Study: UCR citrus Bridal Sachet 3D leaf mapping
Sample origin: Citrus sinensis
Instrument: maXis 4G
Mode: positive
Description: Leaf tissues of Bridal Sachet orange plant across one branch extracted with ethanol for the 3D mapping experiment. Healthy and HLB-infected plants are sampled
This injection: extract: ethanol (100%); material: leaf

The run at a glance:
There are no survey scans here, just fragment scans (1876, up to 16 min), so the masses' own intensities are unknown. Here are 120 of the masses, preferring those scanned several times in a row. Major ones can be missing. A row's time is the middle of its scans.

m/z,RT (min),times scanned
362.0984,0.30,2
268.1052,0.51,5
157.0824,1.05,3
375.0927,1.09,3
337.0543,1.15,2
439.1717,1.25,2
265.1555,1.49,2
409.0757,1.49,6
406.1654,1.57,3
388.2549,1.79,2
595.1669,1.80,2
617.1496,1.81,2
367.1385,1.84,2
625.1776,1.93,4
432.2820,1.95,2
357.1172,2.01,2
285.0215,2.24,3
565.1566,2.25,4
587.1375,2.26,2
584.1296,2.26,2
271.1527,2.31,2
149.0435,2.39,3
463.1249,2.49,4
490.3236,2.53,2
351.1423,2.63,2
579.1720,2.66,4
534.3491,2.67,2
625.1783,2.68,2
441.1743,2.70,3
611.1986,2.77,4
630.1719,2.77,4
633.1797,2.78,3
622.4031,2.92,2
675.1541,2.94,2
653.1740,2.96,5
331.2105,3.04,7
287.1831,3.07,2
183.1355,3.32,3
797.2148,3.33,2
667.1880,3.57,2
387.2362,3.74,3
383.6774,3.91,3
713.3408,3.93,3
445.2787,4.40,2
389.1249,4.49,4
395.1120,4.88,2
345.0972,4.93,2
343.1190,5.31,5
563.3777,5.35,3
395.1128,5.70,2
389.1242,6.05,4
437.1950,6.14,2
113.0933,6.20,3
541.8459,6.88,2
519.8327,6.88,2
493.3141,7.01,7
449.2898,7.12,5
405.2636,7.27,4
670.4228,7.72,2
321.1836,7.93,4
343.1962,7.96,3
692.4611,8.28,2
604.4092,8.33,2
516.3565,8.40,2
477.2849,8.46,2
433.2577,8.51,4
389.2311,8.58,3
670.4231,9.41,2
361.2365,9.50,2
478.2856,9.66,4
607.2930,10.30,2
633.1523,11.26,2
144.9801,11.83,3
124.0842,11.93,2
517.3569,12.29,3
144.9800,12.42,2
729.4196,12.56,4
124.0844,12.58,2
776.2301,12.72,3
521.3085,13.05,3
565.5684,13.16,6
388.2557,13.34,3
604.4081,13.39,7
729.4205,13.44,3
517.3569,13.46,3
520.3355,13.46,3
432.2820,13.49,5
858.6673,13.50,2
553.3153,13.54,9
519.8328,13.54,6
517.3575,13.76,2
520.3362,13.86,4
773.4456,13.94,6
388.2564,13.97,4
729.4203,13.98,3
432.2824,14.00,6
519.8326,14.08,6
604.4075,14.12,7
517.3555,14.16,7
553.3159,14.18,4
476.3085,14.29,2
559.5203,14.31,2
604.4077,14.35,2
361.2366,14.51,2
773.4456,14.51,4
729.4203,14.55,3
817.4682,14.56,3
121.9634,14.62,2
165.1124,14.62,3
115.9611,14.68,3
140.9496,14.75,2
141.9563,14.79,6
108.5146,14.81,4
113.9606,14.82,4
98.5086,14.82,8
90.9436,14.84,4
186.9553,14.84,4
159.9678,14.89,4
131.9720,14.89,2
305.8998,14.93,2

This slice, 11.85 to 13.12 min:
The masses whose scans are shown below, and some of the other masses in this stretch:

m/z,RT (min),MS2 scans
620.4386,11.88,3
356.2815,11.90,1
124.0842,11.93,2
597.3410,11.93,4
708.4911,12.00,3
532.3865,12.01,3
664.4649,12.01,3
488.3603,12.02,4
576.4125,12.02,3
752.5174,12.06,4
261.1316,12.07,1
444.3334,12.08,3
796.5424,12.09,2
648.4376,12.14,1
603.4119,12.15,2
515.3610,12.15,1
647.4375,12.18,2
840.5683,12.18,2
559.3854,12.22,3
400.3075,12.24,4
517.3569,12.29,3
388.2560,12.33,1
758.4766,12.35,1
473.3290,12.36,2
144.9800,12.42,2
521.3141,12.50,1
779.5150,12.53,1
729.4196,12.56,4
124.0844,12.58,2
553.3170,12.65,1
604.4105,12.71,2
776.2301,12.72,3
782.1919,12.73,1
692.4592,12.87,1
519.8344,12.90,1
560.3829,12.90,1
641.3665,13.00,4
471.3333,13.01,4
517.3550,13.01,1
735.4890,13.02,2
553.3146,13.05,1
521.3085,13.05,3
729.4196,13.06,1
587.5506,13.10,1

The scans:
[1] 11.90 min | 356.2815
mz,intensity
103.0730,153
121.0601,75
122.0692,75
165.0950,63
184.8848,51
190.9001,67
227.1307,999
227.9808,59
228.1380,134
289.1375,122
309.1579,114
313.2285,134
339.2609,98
The ion is C20H38NO4+. A better scan would help confirm this. Some main peaks are unassigned, so the spectrum may be mixed.

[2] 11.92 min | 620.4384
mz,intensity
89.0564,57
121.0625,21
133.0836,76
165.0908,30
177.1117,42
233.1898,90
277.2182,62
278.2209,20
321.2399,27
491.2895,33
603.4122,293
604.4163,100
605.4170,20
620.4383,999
Tentatively Igepal CA, CC(C)(C)CC(C)(C)c1ccc(OCCOCCOCCOCCOCCOCCOCCOCCOCCO)cc1 (C32H58O10, [M+NH4]+). Likely class: Benzene and substituted derivatives.
Chance of each structure for C32H58O10 [M+NH4]+:
- Igepal CA, CC(C)(C)CC(C)(C)c1ccc(OCCOCCOCCOCCOCCOCCOCCOCCOCCO)cc1: 59%
- CCCCCCCCc1ccc(OCCOCCOCCOCCOCCOCCOCCOCCOCCO)cc1: 13%
- other: 28%
Fragment ions:
- 620.4383 C32H62NO10+ (precursor)
- 603.4122 C32H59O10+ (NH3 lost)
- 321.2399 C20H33O3+
- 177.1117 C8H17O4+
- 165.0908 C10H13O2+

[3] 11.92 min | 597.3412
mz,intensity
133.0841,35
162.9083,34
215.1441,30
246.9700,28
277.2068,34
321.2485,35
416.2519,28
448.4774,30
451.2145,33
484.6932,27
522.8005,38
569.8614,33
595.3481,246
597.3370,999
The ion is C30H54KO9+. This ion alone may not settle the call.

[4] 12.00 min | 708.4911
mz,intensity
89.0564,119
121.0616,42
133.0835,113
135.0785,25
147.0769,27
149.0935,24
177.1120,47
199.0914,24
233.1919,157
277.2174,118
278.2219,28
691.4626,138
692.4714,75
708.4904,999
The ion is C36H70NO12+.

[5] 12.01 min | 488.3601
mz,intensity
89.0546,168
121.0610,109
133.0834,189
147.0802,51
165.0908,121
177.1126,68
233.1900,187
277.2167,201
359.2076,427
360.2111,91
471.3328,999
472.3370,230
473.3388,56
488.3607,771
Likely CC(C)(C)CC(C)(C)c1ccc(OCCOCCOCCOCCOCCOCCO)cc1 (C26H46O7, [M+NH4]+).
Chance of each structure for C26H46O7 [M+NH4]+:
- CC(C)(C)CC(C)(C)c1ccc(OCCOCCOCCOCCOCCOCCO)cc1: 75%
- other: 25%
Fragment ions:
- 488.3607 C26H50NO7+ (precursor)
- 471.3328 C26H47O7+ (NH3 lost)
- 359.2076 C18H31O7+ from *c1ccc(OCCOCCOCCOCCOCCOCCO)cc1
- 165.0908 C10H13O2+
- 147.0802 C10H11O+

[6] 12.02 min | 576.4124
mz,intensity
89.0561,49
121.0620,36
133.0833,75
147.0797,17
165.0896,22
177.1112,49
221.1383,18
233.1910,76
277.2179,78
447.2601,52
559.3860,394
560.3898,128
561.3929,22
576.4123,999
Likely Anapoe-X-114, CC(C)(C)CC(C)(C)c1ccc(OCCOCCOCCOCCOCCOCCOCCOCCO)cc1 (C30H54O9, [M+NH4]+). Likely class: Benzene and substituted derivatives.
Chance of each structure for C30H54O9 [M+NH4]+:
- Anapoe-X-114, CC(C)(C)CC(C)(C)c1ccc(OCCOCCOCCOCCOCCOCCOCCOCCO)cc1: 75%
- CCCCCCCCc1ccc(OCCOCCOCCOCCOCCOCCOCCOCCO)cc1: 4%
- other: 21%
Fragment ions:
- 576.4123 C30H58NO9+ (precursor)
- 559.3860 C30H55O9+ (NH3 lost)
- 447.2601 C22H39O9+ from *c1ccc(OCCOCCOCCOCCOCCOCCOCCOCCO)cc1
- 277.2179 C18H29O2+ from *CCOCCOc1ccc(C(C)(C)CC(C)(C)C)cc1
- 221.1383 C10H21O5+ from *CCOCCOCCOCCOCCO
- 177.1112 C8H17O4+ from *CCOCCOCCOCCO
- 165.0896 C10H13O2+
- 147.0797 C10H11O+

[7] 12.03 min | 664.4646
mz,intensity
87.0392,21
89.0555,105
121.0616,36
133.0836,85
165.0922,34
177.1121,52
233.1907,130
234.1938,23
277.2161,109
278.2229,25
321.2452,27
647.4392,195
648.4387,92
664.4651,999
Tentatively Oxtoxynol-10, CC(C)(C)CC(C)(C)c1ccc(OCCOCCOCCOCCOCCOCCOCCOCCOCCOCCO)cc1 (C34H62O11, [M+NH4]+).
Chance of each structure for C34H62O11 [M+NH4]+:
- Oxtoxynol-10, CC(C)(C)CC(C)(C)c1ccc(OCCOCCOCCOCCOCCOCCOCCOCCOCCOCCO)cc1: 60%
- CCCCCCCCc1ccc(OCCOCCOCCOCCOCCOCCOCCOCCOCCOCCO)cc1: 10%
- CCCCCC(C)(C)c1ccc(OCCOCCOCCOCCOCCOCCOCCOCCOCCOCCO)cc1: 4%
- other: 26%
Fragment ions:
- 664.4651 C34H66NO11+ (precursor)
- 647.4392 C34H63O11+ (NH3 lost)
- 277.2161 C18H29O2+
- 177.1121 C8H17O4+

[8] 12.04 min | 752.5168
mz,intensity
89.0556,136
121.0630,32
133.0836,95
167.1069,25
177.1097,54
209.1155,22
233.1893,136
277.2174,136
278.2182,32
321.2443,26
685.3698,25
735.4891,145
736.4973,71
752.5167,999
Likely formula C38H70O13 ([M+NH4]+, ion C38H74NO13+). A better scan would help confirm this.
Fragment ions:
- 752.5167 C38H74NO13+ (precursor)
- 735.4891 C38H71O13+ (NH3 lost)
- 277.2174 C18H29O2+
- 209.1155 C12H17O3+
- 167.1069 C10H15O2+
- 121.0630 C8H9O+

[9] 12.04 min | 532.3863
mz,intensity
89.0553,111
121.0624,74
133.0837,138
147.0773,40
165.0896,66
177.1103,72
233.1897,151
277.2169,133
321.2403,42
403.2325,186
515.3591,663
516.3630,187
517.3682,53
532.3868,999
Likely CC(C)(C)CC(C)(C)c1ccc(OCCOCCOCCOCCOCCOCCOCCO)cc1 (C28H50O8, [M+NH4]+).
Chance of each structure for C28H50O8 [M+NH4]+:
- CC(C)(C)CC(C)(C)c1ccc(OCCOCCOCCOCCOCCOCCOCCO)cc1: 76%
- CCCCCC(C)(C)c1ccc(OCCOCCOCCOCCOCCOCCOCCO)cc1: 4%
- other: 20%
Fragment ions:
- 532.3868 C28H54NO8+ (precursor)
- 515.3591 C28H51O8+ (NH3 lost)
- 403.2325 C20H35O8+ from *c1ccc(OCCOCCOCCOCCOCCOCCOCCO)cc1
- 277.2169 C18H29O2+ from *CCOCCOc1ccc(C(C)(C)CC(C)(C)C)cc1
- 165.0896 C10H13O2+

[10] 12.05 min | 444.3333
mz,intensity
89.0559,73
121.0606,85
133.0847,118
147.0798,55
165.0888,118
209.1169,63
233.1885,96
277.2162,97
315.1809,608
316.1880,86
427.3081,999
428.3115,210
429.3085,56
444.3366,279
The ion is C24H46NO6+.

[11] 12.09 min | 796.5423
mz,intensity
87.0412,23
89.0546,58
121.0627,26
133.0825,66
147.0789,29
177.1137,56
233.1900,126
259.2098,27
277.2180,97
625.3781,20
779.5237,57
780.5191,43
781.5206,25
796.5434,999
The ion is C40H78NO14+. A better scan would help confirm this.

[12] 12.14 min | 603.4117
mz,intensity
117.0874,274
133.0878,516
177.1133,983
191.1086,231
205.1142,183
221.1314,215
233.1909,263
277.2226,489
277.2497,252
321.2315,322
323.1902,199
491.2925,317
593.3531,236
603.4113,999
Ion formula probably C32H59O10+. A better scan would help confirm this. Some main peaks are unassigned, so the spectrum may be mixed.

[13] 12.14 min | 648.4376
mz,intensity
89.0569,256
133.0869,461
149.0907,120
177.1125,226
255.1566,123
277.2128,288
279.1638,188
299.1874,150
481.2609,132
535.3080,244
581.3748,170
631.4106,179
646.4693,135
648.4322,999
Ion formula probably C34H63O11+. The selected precursor is its M+1 isotope peak.

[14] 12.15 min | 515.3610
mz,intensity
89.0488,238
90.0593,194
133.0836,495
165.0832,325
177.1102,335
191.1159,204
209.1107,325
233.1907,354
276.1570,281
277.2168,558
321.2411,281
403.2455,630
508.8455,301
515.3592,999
Ion formula probably C28H51O8+. A better scan would help confirm this. Some main peaks are unassigned, so the spectrum may be mixed.

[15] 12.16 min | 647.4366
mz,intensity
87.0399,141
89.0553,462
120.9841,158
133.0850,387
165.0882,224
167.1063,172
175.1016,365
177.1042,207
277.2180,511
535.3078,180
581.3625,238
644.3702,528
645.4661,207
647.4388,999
Ion formula probably C34H63O11+.

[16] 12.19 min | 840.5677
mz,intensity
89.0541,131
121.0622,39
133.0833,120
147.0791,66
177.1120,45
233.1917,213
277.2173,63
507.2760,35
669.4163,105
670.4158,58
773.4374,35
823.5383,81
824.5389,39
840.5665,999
The ion is C42H82NO15+. A better scan would help confirm this.

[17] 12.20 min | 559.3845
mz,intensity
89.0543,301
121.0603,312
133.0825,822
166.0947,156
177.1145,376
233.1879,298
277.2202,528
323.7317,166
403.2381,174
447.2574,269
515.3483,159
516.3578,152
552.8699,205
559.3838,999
Ion formula probably C30H55O9+. A better scan would help confirm this. Some main peaks are unassigned, so the spectrum may be mixed.

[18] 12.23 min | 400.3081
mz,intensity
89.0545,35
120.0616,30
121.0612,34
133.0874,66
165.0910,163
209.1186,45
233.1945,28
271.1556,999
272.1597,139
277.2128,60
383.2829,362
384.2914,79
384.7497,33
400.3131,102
Ion formula probably C22H42NO5+. A better scan would help confirm this.
Fragment ions:
- 271.1556 C14H23O5+ (C8H19N lost)
- 165.0910 C10H13O2+

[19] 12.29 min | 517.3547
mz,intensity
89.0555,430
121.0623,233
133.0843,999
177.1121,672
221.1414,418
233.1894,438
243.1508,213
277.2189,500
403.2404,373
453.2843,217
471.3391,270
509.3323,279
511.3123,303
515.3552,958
Ion formula probably C28H51O8+. The selected precursor is its M+2 isotope peak.

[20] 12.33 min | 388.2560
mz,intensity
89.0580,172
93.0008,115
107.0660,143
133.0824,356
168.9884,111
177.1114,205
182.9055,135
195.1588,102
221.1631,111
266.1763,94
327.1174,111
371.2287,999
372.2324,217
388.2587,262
[M+Na]+ of C20H35N3O3; a weak lead is C14:0 N-Acyl Histidine, CCCCCCCCCCCCCC(=O)NC(Cc1cnc[nH]1)C(=O)O or something close to it.
Chance of each structure for C20H35N3O3 [M+Na]+:
- C14:0 N-Acyl Histidine, CCCCCCCCCCCCCC(=O)NC(Cc1cnc[nH]1)C(=O)O: 20%
- other: 80%
Fragment ions:
- 388.2587 C20H35N3NaO3+ (precursor)
- 371.2287 C20H32N2NaO3+ (NH3 lost)

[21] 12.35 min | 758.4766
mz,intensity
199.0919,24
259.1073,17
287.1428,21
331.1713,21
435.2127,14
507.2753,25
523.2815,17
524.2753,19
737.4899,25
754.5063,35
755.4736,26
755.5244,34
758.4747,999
The ion is C32H72NO18+. This ion alone may not settle the call.

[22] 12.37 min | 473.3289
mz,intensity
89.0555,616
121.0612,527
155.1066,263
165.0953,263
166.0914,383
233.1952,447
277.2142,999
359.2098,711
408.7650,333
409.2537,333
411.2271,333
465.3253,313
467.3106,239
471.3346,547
Ion formula probably C29H45O5+. A better scan would help confirm this. Some main peaks are unassigned, so the spectrum may be mixed.

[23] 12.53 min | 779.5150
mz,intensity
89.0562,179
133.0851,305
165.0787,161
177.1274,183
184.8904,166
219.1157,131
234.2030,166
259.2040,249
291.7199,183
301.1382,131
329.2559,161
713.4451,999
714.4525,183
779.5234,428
Ion formula probably C40H75O14+. This ion alone may not settle the call.
Fragment ions:
- 713.4451 C38H65O12+
- 259.2040 C18H27O+
- 219.1157 C17H15+
- 177.1274 C12H17O+

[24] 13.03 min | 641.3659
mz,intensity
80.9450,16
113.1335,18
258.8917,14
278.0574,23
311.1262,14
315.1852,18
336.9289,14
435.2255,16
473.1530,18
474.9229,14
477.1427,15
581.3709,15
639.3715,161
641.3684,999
The ion is C32H58KO10+. This ion alone may not settle the call.

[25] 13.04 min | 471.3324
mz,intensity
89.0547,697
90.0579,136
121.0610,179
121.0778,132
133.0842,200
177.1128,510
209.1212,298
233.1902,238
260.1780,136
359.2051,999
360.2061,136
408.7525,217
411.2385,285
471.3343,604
Ion formula probably C26H47O7+. Some main peaks are unassigned, so the spectrum may be mixed.

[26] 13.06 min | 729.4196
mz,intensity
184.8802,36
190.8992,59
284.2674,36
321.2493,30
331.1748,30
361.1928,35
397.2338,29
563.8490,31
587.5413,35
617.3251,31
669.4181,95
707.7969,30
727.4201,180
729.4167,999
Ion formula probably C39H62NaO11+. A better scan would help confirm this.

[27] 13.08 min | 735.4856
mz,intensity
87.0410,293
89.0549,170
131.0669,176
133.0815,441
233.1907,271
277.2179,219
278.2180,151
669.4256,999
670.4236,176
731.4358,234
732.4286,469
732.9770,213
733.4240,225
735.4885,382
Ion formula probably C38H71O13+. This ion alone may not settle the call.

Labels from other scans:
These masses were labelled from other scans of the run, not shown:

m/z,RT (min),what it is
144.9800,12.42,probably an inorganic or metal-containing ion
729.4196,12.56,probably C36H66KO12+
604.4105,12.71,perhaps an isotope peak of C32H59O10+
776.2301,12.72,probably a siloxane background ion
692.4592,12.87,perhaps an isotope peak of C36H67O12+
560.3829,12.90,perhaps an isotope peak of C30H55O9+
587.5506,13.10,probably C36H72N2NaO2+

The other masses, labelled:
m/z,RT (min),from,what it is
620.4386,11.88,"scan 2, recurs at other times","tentatively Igepal CA, C32H58O10 [M+NH4]+, usually a lab contaminant (perhaps background, or a peak's tail)"
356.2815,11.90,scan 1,probably C20H38NO4+ (the spectrum may be mixed)
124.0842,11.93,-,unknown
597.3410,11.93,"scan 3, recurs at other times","probably C30H54KO9+ (perhaps background, or a peak's tail)"
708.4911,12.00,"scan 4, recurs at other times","probably C36H70NO12+ (perhaps background, or a peak's tail)"
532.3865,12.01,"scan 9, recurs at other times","likely CC(C)(C)CC(C)(C)c1ccc(OCCOCCOCCOCCOCCOCCOCCO)cc1, C28H50O8 [M+NH4]+, usually a lab contaminant (perhaps background, or a peak's tail)"
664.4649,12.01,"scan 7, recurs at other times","tentatively Oxtoxynol-10, C34H62O11 [M+NH4]+, usually a lab contaminant (perhaps background, or a peak's tail)"
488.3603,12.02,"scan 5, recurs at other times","likely CC(C)(C)CC(C)(C)c1ccc(OCCOCCOCCOCCOCCOCCO)cc1, C26H46O7 [M+NH4]+, usually a lab contaminant (perhaps background, or a peak's tail)"
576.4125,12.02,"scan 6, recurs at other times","likely Anapoe-X-114, C30H54O9 [M+NH4]+, usually a lab contaminant (perhaps background, or a peak's tail)"
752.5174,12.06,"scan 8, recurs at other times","probably C38H70O13 [M+NH4]+ (perhaps background, or a peak's tail)"
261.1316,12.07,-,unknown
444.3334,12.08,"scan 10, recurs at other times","probably C24H46NO6+ (perhaps background, or a peak's tail)"
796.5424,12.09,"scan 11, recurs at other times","probably C40H78NO14+ (perhaps background, or a peak's tail)"
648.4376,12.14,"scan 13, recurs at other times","perhaps an isotope peak of C34H63O11+ (perhaps background, or a peak's tail)"
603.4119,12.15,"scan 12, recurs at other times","tentatively C32H59O10+ (the spectrum may be mixed) (perhaps background, or a peak's tail)"
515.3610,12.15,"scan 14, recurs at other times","tentatively C28H51O8+ (the spectrum may be mixed) (perhaps background, or a peak's tail)"
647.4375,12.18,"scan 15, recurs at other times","tentatively C34H63O11+ (perhaps background, or a peak's tail)"
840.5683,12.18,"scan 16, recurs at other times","probably C42H82NO15+ (perhaps background, or a peak's tail)"
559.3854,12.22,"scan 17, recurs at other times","tentatively C30H55O9+ (the spectrum may be mixed) (perhaps background, or a peak's tail)"
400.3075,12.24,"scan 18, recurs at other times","tentatively C22H42NO5+ (perhaps background, or a peak's tail)"
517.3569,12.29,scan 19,perhaps an isotope peak of C28H51O8+
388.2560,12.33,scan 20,"tentatively C14:0 N-Acyl Histidine or an isomer, C20H35N3O3 [M+Na]+"
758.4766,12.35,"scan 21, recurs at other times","probably C32H72NO18+ (perhaps background, or a peak's tail)"
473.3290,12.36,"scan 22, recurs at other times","tentatively C29H45O5+ (the spectrum may be mixed) (perhaps background, or a peak's tail)"
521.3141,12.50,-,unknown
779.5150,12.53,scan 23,tentatively C40H75O14+
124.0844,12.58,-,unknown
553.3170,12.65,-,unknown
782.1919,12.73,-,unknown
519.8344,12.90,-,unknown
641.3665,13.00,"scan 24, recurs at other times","probably C32H58KO10+ (perhaps background, or a peak's tail)"
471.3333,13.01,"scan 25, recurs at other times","tentatively C26H47O7+ (the spectrum may be mixed) (perhaps background, or a peak's tail)"
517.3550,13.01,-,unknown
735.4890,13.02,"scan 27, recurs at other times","tentatively C38H71O13+ (perhaps background, or a peak's tail)"
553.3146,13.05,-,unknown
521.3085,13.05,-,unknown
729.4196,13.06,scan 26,tentatively C39H62NaO11+